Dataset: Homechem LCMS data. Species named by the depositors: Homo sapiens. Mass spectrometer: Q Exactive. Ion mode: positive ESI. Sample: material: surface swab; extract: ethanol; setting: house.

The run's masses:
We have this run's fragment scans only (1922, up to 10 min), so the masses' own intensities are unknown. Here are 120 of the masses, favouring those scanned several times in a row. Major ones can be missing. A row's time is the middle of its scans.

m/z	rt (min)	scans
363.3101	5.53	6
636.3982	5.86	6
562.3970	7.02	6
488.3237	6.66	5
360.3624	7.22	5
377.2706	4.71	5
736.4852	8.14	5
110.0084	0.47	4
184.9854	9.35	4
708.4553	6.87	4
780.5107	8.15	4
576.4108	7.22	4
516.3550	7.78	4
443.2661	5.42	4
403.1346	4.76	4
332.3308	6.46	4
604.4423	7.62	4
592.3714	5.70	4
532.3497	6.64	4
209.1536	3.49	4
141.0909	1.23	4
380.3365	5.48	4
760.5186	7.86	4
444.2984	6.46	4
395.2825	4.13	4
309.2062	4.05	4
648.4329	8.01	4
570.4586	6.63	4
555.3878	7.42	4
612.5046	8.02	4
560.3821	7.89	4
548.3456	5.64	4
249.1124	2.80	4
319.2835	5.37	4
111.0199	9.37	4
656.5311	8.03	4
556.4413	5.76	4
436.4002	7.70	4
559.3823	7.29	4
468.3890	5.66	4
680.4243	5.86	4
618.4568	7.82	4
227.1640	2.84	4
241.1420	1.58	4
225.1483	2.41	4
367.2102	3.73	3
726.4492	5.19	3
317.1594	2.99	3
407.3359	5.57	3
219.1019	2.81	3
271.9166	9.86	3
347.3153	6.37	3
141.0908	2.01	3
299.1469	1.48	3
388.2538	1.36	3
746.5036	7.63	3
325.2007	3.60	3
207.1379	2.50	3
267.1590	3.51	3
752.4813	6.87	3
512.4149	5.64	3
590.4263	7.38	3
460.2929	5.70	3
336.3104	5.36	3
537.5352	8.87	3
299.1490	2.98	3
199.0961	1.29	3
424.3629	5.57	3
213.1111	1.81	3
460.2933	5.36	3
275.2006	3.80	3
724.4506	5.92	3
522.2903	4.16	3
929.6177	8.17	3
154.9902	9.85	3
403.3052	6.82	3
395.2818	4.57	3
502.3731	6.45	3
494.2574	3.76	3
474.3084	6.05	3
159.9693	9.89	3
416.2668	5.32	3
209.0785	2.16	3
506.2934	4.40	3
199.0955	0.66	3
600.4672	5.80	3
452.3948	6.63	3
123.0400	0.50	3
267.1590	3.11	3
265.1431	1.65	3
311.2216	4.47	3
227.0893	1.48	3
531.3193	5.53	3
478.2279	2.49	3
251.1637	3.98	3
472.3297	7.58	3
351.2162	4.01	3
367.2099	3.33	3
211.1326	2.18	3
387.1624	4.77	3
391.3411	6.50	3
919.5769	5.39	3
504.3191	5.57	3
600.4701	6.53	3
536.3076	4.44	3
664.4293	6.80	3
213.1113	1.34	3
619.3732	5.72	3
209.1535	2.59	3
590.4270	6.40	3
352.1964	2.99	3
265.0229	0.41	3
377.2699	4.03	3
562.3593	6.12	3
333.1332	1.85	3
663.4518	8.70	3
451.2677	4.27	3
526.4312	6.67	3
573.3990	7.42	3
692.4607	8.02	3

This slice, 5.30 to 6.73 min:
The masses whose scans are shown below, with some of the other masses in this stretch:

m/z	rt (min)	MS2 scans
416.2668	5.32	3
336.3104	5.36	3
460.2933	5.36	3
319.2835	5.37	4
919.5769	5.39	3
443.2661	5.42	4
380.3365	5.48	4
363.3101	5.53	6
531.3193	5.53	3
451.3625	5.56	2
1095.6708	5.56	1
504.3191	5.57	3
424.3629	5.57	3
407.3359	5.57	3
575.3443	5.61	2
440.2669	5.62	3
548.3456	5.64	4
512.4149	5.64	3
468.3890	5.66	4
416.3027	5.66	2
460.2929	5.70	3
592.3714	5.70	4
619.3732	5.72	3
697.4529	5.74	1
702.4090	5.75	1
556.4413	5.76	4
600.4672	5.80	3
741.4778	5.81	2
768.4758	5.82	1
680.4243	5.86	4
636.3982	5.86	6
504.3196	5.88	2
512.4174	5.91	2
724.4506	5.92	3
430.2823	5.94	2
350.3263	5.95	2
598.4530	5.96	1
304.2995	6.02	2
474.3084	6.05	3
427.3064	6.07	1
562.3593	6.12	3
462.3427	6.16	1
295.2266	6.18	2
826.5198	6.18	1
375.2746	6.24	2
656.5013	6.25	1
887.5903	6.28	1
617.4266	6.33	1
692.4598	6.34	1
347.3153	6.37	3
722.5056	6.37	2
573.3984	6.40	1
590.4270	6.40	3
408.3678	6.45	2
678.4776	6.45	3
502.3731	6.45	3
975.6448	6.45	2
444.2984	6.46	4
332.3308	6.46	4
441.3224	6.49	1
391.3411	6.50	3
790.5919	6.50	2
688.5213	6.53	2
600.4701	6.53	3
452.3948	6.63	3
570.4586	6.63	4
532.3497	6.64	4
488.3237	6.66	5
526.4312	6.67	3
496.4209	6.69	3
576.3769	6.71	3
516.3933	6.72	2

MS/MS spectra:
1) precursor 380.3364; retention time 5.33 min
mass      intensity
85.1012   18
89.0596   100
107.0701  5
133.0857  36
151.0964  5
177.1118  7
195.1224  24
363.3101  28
Likely 3,6,9,12-Tetraoxatetracosan-1-ol, CCCCCCCCCCCCOCCOCCOCCOCCO or a close isomer (C20H42O5, [M+NH4]+). (p = 0.83). Likely class: Organooxygen compounds.
Peak assignments:
- 363.3101 C20H43O5+
- 195.1224 C8H19O5+
- 151.0964 C6H15O4+
- 107.0701 C4H11O3+
- 85.1012 C6H13+

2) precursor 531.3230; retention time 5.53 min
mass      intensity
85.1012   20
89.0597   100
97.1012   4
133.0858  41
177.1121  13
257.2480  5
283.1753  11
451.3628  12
Fragments with one fitting formula: 133.0858 C6H13O3+, 89.0597 C4H9O2+, 85.1012 C6H13+. Often a marker: 133.0858 (polyethylene glycol unit), 89.0597 (polyethylene glycol unit); isomers are possible. No confident formula. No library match.

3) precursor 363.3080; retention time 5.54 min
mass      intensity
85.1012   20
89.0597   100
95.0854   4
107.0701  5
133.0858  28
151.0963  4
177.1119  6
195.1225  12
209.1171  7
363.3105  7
This mass peaks at the same time as that of scan 1, and together they fit one molecule, C20H42O5, as [M+NH4]+ there and [M+H]+ here. Tentatively 3,6,9,12-Tetraoxatetracosan-1-ol, CCCCCCCCCCCCOCCOCCOCCOCCO or a related isomer (C20H42O5, [M+H]+). (p = 0.58). Likely class: Organooxygen compounds.
Possible structures for C20H42O5 [M+H]+ (probability):
- 3,6,9,12-Tetraoxatetracosan-1-ol, CCCCCCCCCCCCOCCOCCOCCOCCO, p=0.30
- 2-[2-[2-[2-(3-methylundecoxy)ethoxy]ethoxy]ethoxy]ethanol, CCCCCCCCC(C)CCOCCOCCOCCOCCO, p=0.03
- other, p=0.67
Peak assignments:
- 363.3105 precursor
- 195.1225 C8H19O5+
- 151.0963 C6H15O4+
- 107.0701 C4H11O3+
- 95.0854 C7H11+
- 85.1012 C6H13+

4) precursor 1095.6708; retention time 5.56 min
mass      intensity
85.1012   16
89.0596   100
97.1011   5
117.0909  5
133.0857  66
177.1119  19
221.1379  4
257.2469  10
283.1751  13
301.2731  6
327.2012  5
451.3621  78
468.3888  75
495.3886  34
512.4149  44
Fragments with one fitting formula: 133.0857 C6H13O3+, 97.1011 C7H13+, 89.0596 C4H9O2+, 85.1012 C6H13+. Often a marker: 133.0857 (polyethylene glycol unit), 89.0596 (polyethylene glycol unit); isomers are possible. No confident formula. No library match.

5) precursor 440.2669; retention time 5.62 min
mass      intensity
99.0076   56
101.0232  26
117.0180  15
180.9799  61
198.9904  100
[M+NH4]+ of C20H38O7S; best candidate, uncertain: Docusate, CCCCC(CC)COC(=O)CC(C(=O)OCC(CC)CCCC)S(=O)(=O)O. (p = 0.65). Likely class: Fatty Acyls.
Possible structures for C20H38O7S [M+NH4]+ (probability):
- Docusate, CCCCC(CC)COC(=O)CC(C(=O)OCC(CC)CCCC)S(=O)(=O)O, p=0.65
- 1,4-di(octan-3-yloxy)-1,4-dioxobutane-2-sulfonic acid, CCCCCC(CC)OC(=O)CC(C(=O)OC(CC)CCCCC)S(=O)(=O)O, p=0.04
- 1,4-dioctoxy-1,4-dioxobutane-2-sulfonic acid, CCCCCCCCOC(=O)CC(C(=O)OCCCCCCCC)S(=O)(=O)O, p=0.03
- other, p=0.28
Peak assignments:
- 198.9904 C4H7O7S+
- 180.9799 C4H5O6S+
- 117.0180 C4H5O4+
- 101.0232 C4H5O3+
- 99.0076 C4H3O3+

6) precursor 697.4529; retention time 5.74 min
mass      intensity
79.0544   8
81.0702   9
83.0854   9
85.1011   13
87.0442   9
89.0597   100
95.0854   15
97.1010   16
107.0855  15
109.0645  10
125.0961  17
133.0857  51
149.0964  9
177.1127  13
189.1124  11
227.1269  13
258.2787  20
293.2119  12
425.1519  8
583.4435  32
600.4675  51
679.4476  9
Fragments with one fitting formula: 149.0964 C10H13O+, 133.0857 C6H13O3+, 125.0961 C8H13O+, 109.0645 C7H9O+, 107.0855 C8H11+, 97.1010 C7H13+, 95.0854 C7H11+, 89.0597 C4H9O2+, 87.0442 C4H7O2+, 85.1011 C6H13+, 83.0854 C6H11+, 81.0702 C6H9+, 79.0544 C6H7+. Often a marker: 133.0857 (polyethylene glycol unit), 89.0597 (polyethylene glycol unit); isomers are possible. No confident formula. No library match.

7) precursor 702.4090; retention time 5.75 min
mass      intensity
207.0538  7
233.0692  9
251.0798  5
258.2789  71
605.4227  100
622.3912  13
Tentative composition C30H65NNaO13S+. Another ion of the same compound would help confirm this. (p = 0.79).
Peak assignments:
- 605.4227 C30H62NaO10+
- 258.2789 C16H36NO+

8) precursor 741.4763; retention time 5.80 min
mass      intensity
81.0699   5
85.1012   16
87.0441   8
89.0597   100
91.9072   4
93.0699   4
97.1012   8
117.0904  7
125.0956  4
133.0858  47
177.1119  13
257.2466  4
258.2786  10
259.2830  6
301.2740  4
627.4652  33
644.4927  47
Tentative composition C32H73N2O14S+. Another ion of the same compound would help confirm this. (p = 0.79).
Peak assignments:
- 301.2740 C18H37O3+
- 258.2786 C16H36NO+
- 257.2466 C16H33O2+
- 177.1119 C8H17O4+
- 133.0858 C6H13O3+
- 125.0956 C8H13O+
- 117.0904 C6H13O2+
- 97.1012 C7H13+
- 93.0699 C7H9+
- 89.0597 C4H9O2+
- 87.0441 C4H7O2+
- 85.1012 C6H13+
- 81.0699 C6H9+

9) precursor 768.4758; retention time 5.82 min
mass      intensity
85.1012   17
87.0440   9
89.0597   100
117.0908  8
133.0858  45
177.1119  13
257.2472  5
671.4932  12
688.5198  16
C34H74NO15S+; most likely C34H70O15S as [M+NH4]+. No structure assigned. (p = 0.79).
Possible structures for C34H70O15S [M+NH4]+ (probability):
- CCCCCCCCCCCCOCCOCCOCCOCCOCCOCCOCCOCCOCCOCCOCCOS(=O)(=O)O, p=0.47
- other, p=0.53
Peak assignments:
- 671.4932 C34H71O12+
- 257.2472 C16H33O2+
- 177.1119 C8H17O4+
- 133.0858 C6H13O3+
- 117.0908 C6H13O2+
- 89.0597 C4H9O2+
- 87.0440 C4H7O2+
- 85.1012 C6H13+

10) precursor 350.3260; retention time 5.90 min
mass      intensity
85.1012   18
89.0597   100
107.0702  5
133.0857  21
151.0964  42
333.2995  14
Tentatively 2-[2-(2-tridecoxyethoxy)ethoxy]ethanol, CCCCCCCCCCCCCOCCOCCOCCO or a related isomer (C19H40O4, [M+NH4]+). (p = 0.55). Likely class: Organooxygen compounds.
Peak assignments:
- 333.2995 C19H41O4+
- 151.0964 C6H15O4+
- 107.0702 C4H11O3+
- 85.1012 C6H13+

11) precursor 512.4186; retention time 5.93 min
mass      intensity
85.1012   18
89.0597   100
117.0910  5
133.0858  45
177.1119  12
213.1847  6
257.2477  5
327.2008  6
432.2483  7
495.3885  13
Likely Dodecylheptaglycol, CCCCCCCCCCCCOCCOCCOCCOCCOCCOCCOCCO or a close isomer (C26H54O8, [M+NH4]+). (p = 0.70). Likely class: Organooxygen compounds.
Peak assignments:
- 495.3885 C26H55O8+
- 327.2008 C14H31O8+
- 257.2477 C16H33O2+
- 213.1847 C13H25O2+
- 177.1119 C8H17O4+
- 133.0858 C6H13O3+
- 117.0910 C6H13O2+
- 89.0597 C4H9O2+
- 85.1012 C6H13+

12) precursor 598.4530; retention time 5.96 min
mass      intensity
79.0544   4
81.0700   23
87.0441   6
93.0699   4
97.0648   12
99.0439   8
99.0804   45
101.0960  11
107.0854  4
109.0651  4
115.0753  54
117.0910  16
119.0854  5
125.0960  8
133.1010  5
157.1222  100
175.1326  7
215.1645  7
C30H64NO10+; most likely C30H60O10 as [M+NH4]+. No structure assigned. (p = 0.82).
Possible structures for C30H60O10 [M+NH4]+ (probability):
- C=CCOCC(C)OCC(C)OCC(C)OCC(C)OCC(C)OCC(C)OCC(C)OCC(C)OCC(C)O (in silico), p=0.09
- 1,5,9,13,17,21,25,29,33,37-decaoxacyclotetracontane, C1COCCCOCCCOCCCOCCCOCCCOCCCOCCCOCCCOCCCOC1, p=0.05
- C=CCOC(C)COC(C)COC(C)COC(C)COC(C)COC(C)COC(C)COC(C)COC(C)CO (in silico), p=0.03
- other, p=0.83
Peak assignments:
- 215.1645 C12H23O3+
- 175.1326 C9H19O3+
- 157.1222 C9H17O2+
- 133.1010 C10H13+
- 125.0960 C8H13O+
- 119.0854 C9H11+
- 117.0910 C6H13O2+
- 115.0753 C6H11O2+
- 109.0651 C7H9O+
- 107.0854 C8H11+
- 101.0960 C6H13O+
- 99.0804 C6H11O+
- 99.0439 C5H7O2+
- 97.0648 C6H9O+
- 93.0699 C7H9+
- 87.0441 C4H7O2+
- 81.0700 C6H9+
- 79.0544 C6H7+

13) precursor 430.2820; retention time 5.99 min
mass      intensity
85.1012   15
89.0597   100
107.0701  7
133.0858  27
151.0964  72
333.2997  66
Likely 2-[2-(2-tridecoxyethoxy)ethoxy]ethyl hydrogen sulfate, CCCCCCCCCCCCCOCCOCCOCCOS(=O)(=O)O or a close isomer (C19H40O7S, [M+NH4]+). (p = 0.73). Likely class: Organic sulfuric acids and derivatives.
Peak assignments:
- 333.2997 C19H41O4+
- 151.0964 C6H15O4+
- 133.0858 C6H13O3+
- 107.0701 C4H11O3+
- 89.0597 C4H9O2+
- 85.1012 C6H13+

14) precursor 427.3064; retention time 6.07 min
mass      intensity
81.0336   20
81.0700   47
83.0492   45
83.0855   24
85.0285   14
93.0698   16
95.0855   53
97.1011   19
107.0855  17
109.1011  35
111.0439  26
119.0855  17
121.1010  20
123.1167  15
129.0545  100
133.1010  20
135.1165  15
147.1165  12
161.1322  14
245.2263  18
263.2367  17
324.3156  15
Tentative composition C24H43O6+. A better scan would help confirm this. (p = 0.85).
Possible structures (probability):
- CCCCCC=CCC=CCCCCCCCC(=O)OC(CO)C1OCC(O)C1O as [M+H]+, p=0.07
- CCCCCCC(O)CC=CCCCCCCCC(=O)OC(CO)C1OCC(O)C1O as [M+H-H2O]+, p=0.03
- other, p=0.90
Peak assignments:
- 263.2367 C18H31O+
- 245.2263 C18H29+
- 161.1322 C12H17+
- 147.1165 C11H15+
- 135.1165 C10H15+
- 133.1010 C10H13+
- 129.0545 C6H9O3+
- 123.1167 C9H15+
- 121.1010 C9H13+
- 119.0855 C9H11+
- 111.0439 C6H7O2+
- 109.1011 C8H13+
- 107.0855 C8H11+
- 97.1011 C7H13+
- 95.0855 C7H11+
- 93.0698 C7H9+
- 85.0285 C4H5O2+
- 83.0855 C6H11+
- 83.0492 C5H7O+
- 81.0700 C6H9+
- 81.0336 C5H5O+

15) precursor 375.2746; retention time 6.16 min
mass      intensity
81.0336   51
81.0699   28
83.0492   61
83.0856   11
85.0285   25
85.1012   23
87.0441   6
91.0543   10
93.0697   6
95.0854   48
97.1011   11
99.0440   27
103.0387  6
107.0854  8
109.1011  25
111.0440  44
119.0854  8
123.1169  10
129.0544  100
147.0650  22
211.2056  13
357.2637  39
C20H39O6+; most likely C20H38O6 as [M+H]+. No structure assigned. (p = 0.81).
Possible structures for C20H38O6 [M+H]+ (probability):
- CCCCCCCCCCCCCC(=O)OCC(O)C1OCC(O)C1O, p=0.16
- CCCCCCCCCCCCCC(=O)OC(CO)C1OCC(O)C1O, p=0.06
- other, p=0.78
Peak assignments:
- 357.2637 C20H37O5+
- 211.2056 C14H27O+
- 147.0650 C6H11O4+
- 129.0544 C6H9O3+
- 123.1169 C9H15+
- 119.0854 C9H11+
- 111.0440 C6H7O2+
- 109.1011 C8H13+
- 107.0854 C8H11+
- 103.0387 C4H7O3+
- 99.0440 C5H7O2+
- 97.1011 C7H13+
- 95.0854 C7H11+
- 93.0697 C7H9+
- 91.0543 C7H7+
- 87.0441 C4H7O2+
- 85.1012 C6H13+
- 85.0285 C4H5O2+
- 83.0856 C6H11+
- 83.0492 C5H7O+
- 81.0699 C6H9+
- 81.0336 C5H5O+

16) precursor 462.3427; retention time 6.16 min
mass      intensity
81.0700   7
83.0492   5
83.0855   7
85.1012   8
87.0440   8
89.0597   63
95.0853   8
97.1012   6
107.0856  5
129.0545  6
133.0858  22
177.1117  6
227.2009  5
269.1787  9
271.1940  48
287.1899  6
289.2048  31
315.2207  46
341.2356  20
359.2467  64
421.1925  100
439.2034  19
Tentative composition C24H48NO7+. Some main peaks are unassigned, so the spectrum may be mixed.

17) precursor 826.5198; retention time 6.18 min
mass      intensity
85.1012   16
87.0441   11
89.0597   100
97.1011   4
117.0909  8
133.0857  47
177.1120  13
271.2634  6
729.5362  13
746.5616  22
Tentatively CCCCCCCCCCCCCOCCOCCOCCOCCOCCOCCOCCOCCOCCOCCOCCOCCOS(=O)(=O)O or a related isomer (C37H76O16S, [M+NH4]+). (p = 0.53).
Peak assignments:
- 729.5362 C37H77O13+
- 271.2634 C17H35O2+
- 177.1120 C8H17O4+
- 133.0857 C6H13O3+
- 117.0909 C6H13O2+
- 97.1011 C7H13+
- 89.0597 C4H9O2+
- 87.0441 C4H7O2+
- 85.1012 C6H13+

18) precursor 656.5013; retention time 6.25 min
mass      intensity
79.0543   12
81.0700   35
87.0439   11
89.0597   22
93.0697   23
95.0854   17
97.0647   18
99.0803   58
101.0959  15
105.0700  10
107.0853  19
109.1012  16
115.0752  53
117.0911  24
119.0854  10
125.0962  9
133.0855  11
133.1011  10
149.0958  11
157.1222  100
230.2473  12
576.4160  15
Fragments with one fitting formula: 157.1222 C9H17O2+, 149.0958 C10H13O+, 133.1011 C10H13+, 125.0962 C8H13O+, 119.0854 C9H11+, 117.0911 C6H13O2+, 115.0752 C6H11O2+, 109.1012 C8H13+, 107.0853 C8H11+, 105.0700 C8H9+, 101.0959 C6H13O+, 99.0803 C6H11O+, 97.0647 C6H9O+, 95.0854 C7H11+, 93.0697 C7H9+, 89.0597 C4H9O2+, 87.0439 C4H7O2+, 81.0700 C6H9+, 79.0543 C6H7+. Often a marker: 89.0597 (polyethylene glycol unit); isomers are possible. No confident formula. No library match.

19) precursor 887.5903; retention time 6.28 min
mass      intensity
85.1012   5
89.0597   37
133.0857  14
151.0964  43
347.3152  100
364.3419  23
Fragments with one fitting formula: 133.0857 C6H13O3+, 89.0597 C4H9O2+. Often a marker: 89.0597 (polyethylene glycol unit); isomers are possible. No confident formula. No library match.

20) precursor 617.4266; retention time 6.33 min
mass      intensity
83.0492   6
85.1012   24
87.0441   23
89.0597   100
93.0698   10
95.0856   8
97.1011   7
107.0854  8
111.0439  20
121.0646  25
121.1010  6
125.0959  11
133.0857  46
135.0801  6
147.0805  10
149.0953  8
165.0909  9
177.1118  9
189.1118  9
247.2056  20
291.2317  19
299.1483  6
Likely Nonoxynol-9, CCCCCCCCCc1ccc(OCCOCCOCCOCCOCCOCCOCCOCCOCCO)cc1 or a close isomer (C33H60O10, [M+H]+). (p = 0.79).
Possible structures for C33H60O10 [M+H]+ (probability):
- Nonoxynol-9, CCCCCCCCCc1ccc(OCCOCCOCCOCCOCCOCCOCCOCCOCCO)cc1, p=0.48
- CCC(C)CCC(CC)c1ccc(OCCOCCOCCOCCOCCOCCOCCOCCOCCO)cc1, p=0.10
- CCCCCCCCCc1ccccc1OCCOCCOCCOCCOCCOCCOCCOCCOCCO, p=0.06
- CCC(C)CC(C)(CC)c1ccc(OCCOCCOCCOCCOCCOCCOCCOCCOCCO)cc1, p=0.04
- other, p=0.32
Peak assignments:
- 299.1483 C15H23O6+
- 291.2317 C19H31O2+
- 247.2056 C17H27O+
- 189.1118 C9H17O4+
- 177.1118 C8H17O4+
- 165.0909 C10H13O2+
- 149.0953 C10H13O+
- 147.0805 C10H11O+
- 135.0801 C9H11O+
- 133.0857 C6H13O3+
- 125.0959 C8H13O+
- 121.1010 C9H13+
- 121.0646 C8H9O+
- 111.0439 C6H7O2+
- 107.0854 C8H11+
- 97.1011 C7H13+
- 95.0856 C7H11+
- 93.0698 C7H9+
- 89.0597 C4H9O2+
- 87.0441 C4H7O2+
- 85.1012 C6H13+
- 83.0492 C5H7O+

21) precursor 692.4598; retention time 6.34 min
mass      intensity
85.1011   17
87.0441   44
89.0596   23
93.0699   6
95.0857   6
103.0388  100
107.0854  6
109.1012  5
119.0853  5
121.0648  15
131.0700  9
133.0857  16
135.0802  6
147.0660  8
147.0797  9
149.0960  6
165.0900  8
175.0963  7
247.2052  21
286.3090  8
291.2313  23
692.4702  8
Tentatively CCCCCCCCCc1ccc(OCCOCCOCCOCCOCCOCCOCCOCCOCCOCC(=O)O)cc1 or a related isomer (C35H62O12, [M+NH4]+). (p = 0.52).
Possible structures for C35H62O12 [M+NH4]+ (probability):
- CCCCCCCCCc1ccc(OCCOCCOCCOCCOCCOCCOCCOCCOCCOCC(=O)O)cc1, p=0.27
- CCC(C)CCC(CC)c1ccc(OCCOCCOCCOCCOCCOCCOCCOCCOCCOCC(=O)O)cc1, p=0.03
- other, p=0.70
Peak assignments:
- 291.2313 C19H31O2+
- 286.3090 C18H40NO+
- 247.2052 C17H27O+
- 175.0963 C8H15O4+
- 165.0900 C10H13O2+
- 149.0960 C10H13O+
- 147.0797 C10H11O+
- 147.0660 C6H11O4+
- 135.0802 C9H11O+
- 133.0857 C6H13O3+
- 131.0700 C6H11O3+
- 121.0648 C8H9O+
- 119.0853 C9H11+
- 109.1012 C8H13+
- 107.0854 C8H11+
- 103.0388 C4H7O3+
- 95.0857 C7H11+
- 93.0699 C7H9+
- 89.0596 C4H9O2+
- 87.0441 C4H7O2+
- 85.1011 C6H13+

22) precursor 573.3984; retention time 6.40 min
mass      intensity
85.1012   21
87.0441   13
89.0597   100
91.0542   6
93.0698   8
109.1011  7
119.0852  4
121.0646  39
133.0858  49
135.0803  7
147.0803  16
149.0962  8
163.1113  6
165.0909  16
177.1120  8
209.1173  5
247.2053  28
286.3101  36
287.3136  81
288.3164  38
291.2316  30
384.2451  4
Tentatively CCCCCCCCCc1ccc(OCCOCCOCCOCCOCCOCCOCCOCCO)cc1 or a related isomer (C31H56O9, [M+H]+). (p = 0.52). Likely class: Phenol ethers.
Possible structures for C31H56O9 [M+H]+ (probability):
- CCCCCCCCCc1ccc(OCCOCCOCCOCCOCCOCCOCCOCCO)cc1, p=0.24
- CCCCCCC(C)(C)c1ccc(OCCOCCOCCOCCOCCOCCOCCOCCO)cc1, p=0.06
- CCC(C)CCC(CC)c1ccc(OCCOCCOCCOCCOCCOCCOCCOCCO)cc1, p=0.03
- other, p=0.67
Peak assignments:
- 291.2316 C19H31O2+
- 247.2053 C17H27O+
- 209.1173 C12H17O3+
- 165.0909 C10H13O2+
- 163.1113 C11H15O+
- 149.0962 C10H13O+
- 147.0803 C10H11O+
- 135.0803 C9H11O+
- 121.0646 C8H9O+
- 119.0852 C9H11+
- 109.1011 C8H13+
- 93.0698 C7H9+
- 91.0542 C7H7+
- 87.0441 C4H7O2+
- 85.1012 C6H13+

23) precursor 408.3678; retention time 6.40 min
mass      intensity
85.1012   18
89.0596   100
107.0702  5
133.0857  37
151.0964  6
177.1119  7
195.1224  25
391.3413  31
Tentatively 2-[2-[2-(2-tetradecoxyethoxy)ethoxy]ethoxy]ethanol, CCCCCCCCCCCCCCOCCOCCOCCOCCO or a related isomer (C22H46O5, [M+NH4]+). (p = 0.69). Likely class: Organooxygen compounds.
Peak assignments:
- 391.3413 C22H47O5+
- 195.1224 C8H19O5+
- 151.0964 C6H15O4+
- 107.0702 C4H11O3+
- 85.1012 C6H13+

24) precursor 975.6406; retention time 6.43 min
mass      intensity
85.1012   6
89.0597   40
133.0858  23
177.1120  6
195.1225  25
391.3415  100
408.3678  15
Fragments with one fitting formula: 133.0858 C6H13O3+, 89.0597 C4H9O2+, 85.1012 C6H13+. Often a marker: 133.0858 (polyethylene glycol unit), 89.0597 (polyethylene glycol unit); isomers are possible. No confident formula. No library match.

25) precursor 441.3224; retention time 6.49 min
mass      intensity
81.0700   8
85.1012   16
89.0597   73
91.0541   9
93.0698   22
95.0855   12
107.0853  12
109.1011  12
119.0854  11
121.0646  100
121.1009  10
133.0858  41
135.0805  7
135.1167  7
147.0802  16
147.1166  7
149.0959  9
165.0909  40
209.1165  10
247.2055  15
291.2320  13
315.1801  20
Tentatively CCCCCCCCCc1ccc(OCCOCCOCCOCCOCCO)cc1 or a related isomer (C25H44O6, [M+H]+). (p = 0.52).
Possible structures for C25H44O6 [M+H]+ (probability):
- CCCCCCCCCc1ccc(OCCOCCOCCOCCOCCO)cc1, p=0.27
- CCCCCCC(C)(C)c1ccc(OCCOCCOCCOCCOCCO)cc1, p=0.14
- other, p=0.59
Peak assignments:
- 315.1801 C16H27O6+
- 291.2320 C19H31O2+
- 247.2055 C17H27O+
- 209.1165 C12H17O3+
- 165.0909 C10H13O2+
- 149.0959 C10H13O+
- 147.1166 C11H15+
- 147.0802 C10H11O+
- 135.1167 C10H15+
- 135.0805 C9H11O+
- 121.1009 C9H13+
- 121.0646 C8H9O+
- 119.0854 C9H11+
- 109.1011 C8H13+
- 107.0853 C8H11+
- 95.0855 C7H11+
- 93.0698 C7H9+
- 91.0541 C7H7+
- 85.1012 C6H13+
- 81.0700 C6H9+

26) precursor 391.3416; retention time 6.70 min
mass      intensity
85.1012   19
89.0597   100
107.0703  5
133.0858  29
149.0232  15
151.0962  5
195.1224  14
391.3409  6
This mass peaks at the same time as that of scan 23, and together they fit one molecule, C22H46O5, as [M+NH4]+ there and [M+H]+ here. Tentatively 2-[2-[2-(2-tetradecoxyethoxy)ethoxy]ethoxy]ethanol, CCCCCCCCCCCCCCOCCOCCOCCOCCO or a related isomer (C22H46O5, [M+H]+). (p = 0.69). Likely class: Organooxygen compounds.
Peak assignments:
- 391.3409 precursor
- 195.1224 C8H19O5+
- 151.0962 C6H15O4+
- 107.0703 C4H11O3+
- 85.1012 C6H13+

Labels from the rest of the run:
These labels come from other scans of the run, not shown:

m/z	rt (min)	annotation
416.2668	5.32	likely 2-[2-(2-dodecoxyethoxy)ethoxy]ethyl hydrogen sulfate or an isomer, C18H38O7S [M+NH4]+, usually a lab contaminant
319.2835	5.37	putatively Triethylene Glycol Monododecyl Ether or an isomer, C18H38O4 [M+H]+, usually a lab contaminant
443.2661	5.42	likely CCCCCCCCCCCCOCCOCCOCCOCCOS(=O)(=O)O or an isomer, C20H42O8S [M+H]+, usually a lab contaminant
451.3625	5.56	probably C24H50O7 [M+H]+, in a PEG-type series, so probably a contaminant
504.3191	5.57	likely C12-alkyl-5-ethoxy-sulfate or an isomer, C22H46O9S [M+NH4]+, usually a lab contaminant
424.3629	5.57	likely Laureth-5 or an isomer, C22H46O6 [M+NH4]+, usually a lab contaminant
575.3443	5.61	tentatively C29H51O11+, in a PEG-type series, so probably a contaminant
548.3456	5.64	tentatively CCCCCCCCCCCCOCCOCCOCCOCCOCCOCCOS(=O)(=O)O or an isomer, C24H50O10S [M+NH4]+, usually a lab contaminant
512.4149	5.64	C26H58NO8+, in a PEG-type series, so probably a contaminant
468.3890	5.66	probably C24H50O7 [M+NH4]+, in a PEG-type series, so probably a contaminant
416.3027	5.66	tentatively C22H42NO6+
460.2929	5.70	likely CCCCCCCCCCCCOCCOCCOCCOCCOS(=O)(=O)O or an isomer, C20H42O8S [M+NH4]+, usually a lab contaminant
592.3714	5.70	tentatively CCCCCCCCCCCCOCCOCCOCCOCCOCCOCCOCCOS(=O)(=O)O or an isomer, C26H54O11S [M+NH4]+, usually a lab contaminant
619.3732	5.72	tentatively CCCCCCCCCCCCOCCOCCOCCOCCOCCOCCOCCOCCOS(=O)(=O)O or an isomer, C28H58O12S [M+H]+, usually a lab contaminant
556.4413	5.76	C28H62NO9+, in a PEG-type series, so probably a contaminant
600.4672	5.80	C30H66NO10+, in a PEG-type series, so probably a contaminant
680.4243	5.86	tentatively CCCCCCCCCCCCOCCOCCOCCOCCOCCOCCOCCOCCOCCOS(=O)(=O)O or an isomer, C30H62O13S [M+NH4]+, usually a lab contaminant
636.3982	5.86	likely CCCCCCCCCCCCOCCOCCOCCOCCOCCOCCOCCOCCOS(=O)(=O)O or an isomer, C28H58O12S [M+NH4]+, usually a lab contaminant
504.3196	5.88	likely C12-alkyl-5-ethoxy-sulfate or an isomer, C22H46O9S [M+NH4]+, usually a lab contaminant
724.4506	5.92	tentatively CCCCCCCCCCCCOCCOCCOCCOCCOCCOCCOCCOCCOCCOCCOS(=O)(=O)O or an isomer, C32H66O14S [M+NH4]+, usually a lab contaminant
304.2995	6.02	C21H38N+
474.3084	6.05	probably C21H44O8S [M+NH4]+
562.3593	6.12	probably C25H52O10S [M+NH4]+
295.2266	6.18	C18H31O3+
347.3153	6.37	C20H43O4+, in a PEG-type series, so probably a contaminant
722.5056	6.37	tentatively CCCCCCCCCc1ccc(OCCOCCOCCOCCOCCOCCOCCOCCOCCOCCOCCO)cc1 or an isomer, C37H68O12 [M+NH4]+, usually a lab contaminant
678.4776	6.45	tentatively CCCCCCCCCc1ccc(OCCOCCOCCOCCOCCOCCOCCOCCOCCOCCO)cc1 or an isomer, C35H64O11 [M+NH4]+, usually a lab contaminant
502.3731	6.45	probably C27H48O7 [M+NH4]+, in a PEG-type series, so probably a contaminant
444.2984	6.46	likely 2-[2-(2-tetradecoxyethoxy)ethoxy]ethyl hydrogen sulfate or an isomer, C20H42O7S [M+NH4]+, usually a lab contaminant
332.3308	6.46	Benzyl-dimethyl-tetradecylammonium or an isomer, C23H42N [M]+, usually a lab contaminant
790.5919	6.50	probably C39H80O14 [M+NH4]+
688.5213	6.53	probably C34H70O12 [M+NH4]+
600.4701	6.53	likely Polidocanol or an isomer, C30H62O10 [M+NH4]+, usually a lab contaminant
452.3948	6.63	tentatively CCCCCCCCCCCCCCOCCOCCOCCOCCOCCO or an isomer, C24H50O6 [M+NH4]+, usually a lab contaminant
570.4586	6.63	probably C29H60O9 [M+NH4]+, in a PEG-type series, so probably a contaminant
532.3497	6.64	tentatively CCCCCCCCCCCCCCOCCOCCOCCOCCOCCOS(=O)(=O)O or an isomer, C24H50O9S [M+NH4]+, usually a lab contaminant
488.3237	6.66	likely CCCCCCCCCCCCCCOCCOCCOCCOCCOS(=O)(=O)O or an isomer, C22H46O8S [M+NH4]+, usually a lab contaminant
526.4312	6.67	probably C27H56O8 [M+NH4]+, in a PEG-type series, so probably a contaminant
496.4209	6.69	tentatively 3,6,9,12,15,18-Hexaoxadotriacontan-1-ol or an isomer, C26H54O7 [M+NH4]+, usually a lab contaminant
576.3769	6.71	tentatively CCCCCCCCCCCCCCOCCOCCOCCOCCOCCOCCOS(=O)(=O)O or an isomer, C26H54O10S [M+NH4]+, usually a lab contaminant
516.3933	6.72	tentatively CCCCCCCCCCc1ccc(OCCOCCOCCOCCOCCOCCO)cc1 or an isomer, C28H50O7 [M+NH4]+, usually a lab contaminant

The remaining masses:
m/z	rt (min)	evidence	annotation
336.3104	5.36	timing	probably [M+NH4]+ of the molecule that gives 319.2835 (putatively Triethylene Glycol Monododecyl Ether or an isomer), usually a lab contaminant
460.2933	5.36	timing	probably [M+NH4]+ of the molecule that gives 443.2661 (likely CCCCCCCCCCCCOCCOCCOCCOCCOS(=O)(=O)O or an isomer), usually a lab contaminant
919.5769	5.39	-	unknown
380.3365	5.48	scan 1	likely 3,6,9,12-Tetraoxatetracosan-1-ol or an isomer, C20H42O5 [M+NH4]+, usually a lab contaminant
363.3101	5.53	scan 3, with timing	probably [M+H]+ of the molecule that gives 380.3365 (likely 3,6,9,12-Tetraoxatetracosan-1-ol or an isomer), usually a lab contaminant
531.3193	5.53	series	likely a PEG-type polymer or detergent, in a series 44.026 Da apart in neutral mass
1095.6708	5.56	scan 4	unknown
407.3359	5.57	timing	probably [M+H]+ of the molecule that gives 424.3629 (likely Laureth-5 or an isomer), usually a lab contaminant
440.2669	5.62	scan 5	tentatively Docusate, C20H38O7S [M+NH4]+, usually a lab contaminant
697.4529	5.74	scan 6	unknown
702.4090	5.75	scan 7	tentatively C30H65NNaO13S+
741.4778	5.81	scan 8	tentatively C32H73N2O14S+
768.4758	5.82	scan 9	probably C34H70O15S [M+NH4]+, in a PEG-type series, so probably a contaminant
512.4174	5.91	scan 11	likely Dodecylheptaglycol or an isomer, C26H54O8 [M+NH4]+, usually a lab contaminant
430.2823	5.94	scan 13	likely 2-[2-(2-tridecoxyethoxy)ethoxy]ethyl hydrogen sulfate or an isomer, C19H40O7S [M+NH4]+, usually a lab contaminant
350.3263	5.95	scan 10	tentatively 2-[2-(2-tridecoxyethoxy)ethoxy]ethanol or an isomer, C19H40O4 [M+NH4]+, usually a lab contaminant
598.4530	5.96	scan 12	probably C30H60O10 [M+NH4]+
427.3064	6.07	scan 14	tentatively C24H43O6+
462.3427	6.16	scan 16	tentatively C24H48NO7+ (the spectrum may be mixed)
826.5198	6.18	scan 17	tentatively CCCCCCCCCCCCCOCCOCCOCCOCCOCCOCCOCCOCCOCCOCCOCCOCCOS(=O)(=O)O or an isomer, C37H76O16S [M+NH4]+, usually a lab contaminant
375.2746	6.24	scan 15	probably C20H38O6 [M+H]+
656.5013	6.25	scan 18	unknown
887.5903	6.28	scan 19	unknown
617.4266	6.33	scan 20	likely Nonoxynol-9 or an isomer, C33H60O10 [M+H]+, usually a lab contaminant
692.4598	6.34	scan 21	tentatively CCCCCCCCCc1ccc(OCCOCCOCCOCCOCCOCCOCCOCCOCCOCC(=O)O)cc1 or an isomer, C35H62O12 [M+NH4]+, usually a lab contaminant
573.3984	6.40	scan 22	tentatively CCCCCCCCCc1ccc(OCCOCCOCCOCCOCCOCCOCCOCCO)cc1 or an isomer, C31H56O9 [M+H]+, usually a lab contaminant
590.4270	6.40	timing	probably [M+NH4]+ of the molecule that gives 573.3984 (tentatively CCCCCCCCCc1ccc(OCCOCCOCCOCCOCCOCCOCCOCCO)cc1 or an isomer), usually a lab contaminant
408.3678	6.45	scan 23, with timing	probably [M+NH4]+ of the molecule that gives 391.3411 (C22H46O5), usually a lab contaminant
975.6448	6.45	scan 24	unknown
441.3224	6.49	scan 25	tentatively CCCCCCCCCc1ccc(OCCOCCOCCOCCOCCO)cc1 or an isomer, C25H44O6 [M+H]+, usually a lab contaminant
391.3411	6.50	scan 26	tentatively 2-[2-[2-(2-tetradecoxyethoxy)ethoxy]ethoxy]ethanol or an isomer, C22H46O5 [M+H]+, usually a lab contaminant

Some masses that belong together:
- At 5.37 min, 2 masses probably come from one molecule, putatively Triethylene Glycol Monododecyl Ether or an isomer (C18H38O4), usually a lab contaminant: 319.2835 [M+H]+ and 336.3104 [M+NH4]+.
- At 5.42 min, 2 masses probably come from one molecule, likely CCCCCCCCCCCCOCCOCCOCCOCCOS(=O)(=O)O or an isomer (C20H42O8S), usually a lab contaminant: 443.2661 [M+H]+ and 460.2933 [M+NH4]+.
- At 5.48 min, 2 masses probably come from one molecule, likely 3,6,9,12-Tetraoxatetracosan-1-ol or an isomer (C20H42O5), usually a lab contaminant: 380.3365 [M+NH4]+ and 363.3101 [M+H]+.
- At 5.57 min, 2 masses probably come from one molecule, likely Laureth-5 or an isomer (C22H46O6), usually a lab contaminant: 424.3629 [M+NH4]+ and 407.3359 [M+H]+.
- At 6.40 min, 2 masses probably come from one molecule, tentatively CCCCCCCCCc1ccc(OCCOCCOCCOCCOCCOCCOCCOCCO)cc1 or an isomer (C31H56O9), usually a lab contaminant: 573.3984 [M+H]+ and 590.4270 [M+NH4]+.
- At 6.50 min, 2 masses probably come from one molecule, tentatively 2-[2-[2-(2-tetradecoxyethoxy)ethoxy]ethoxy]ethanol or an isomer (C22H46O5), usually a lab contaminant: 391.3411 [M+H]+ and 408.3678 [M+NH4]+.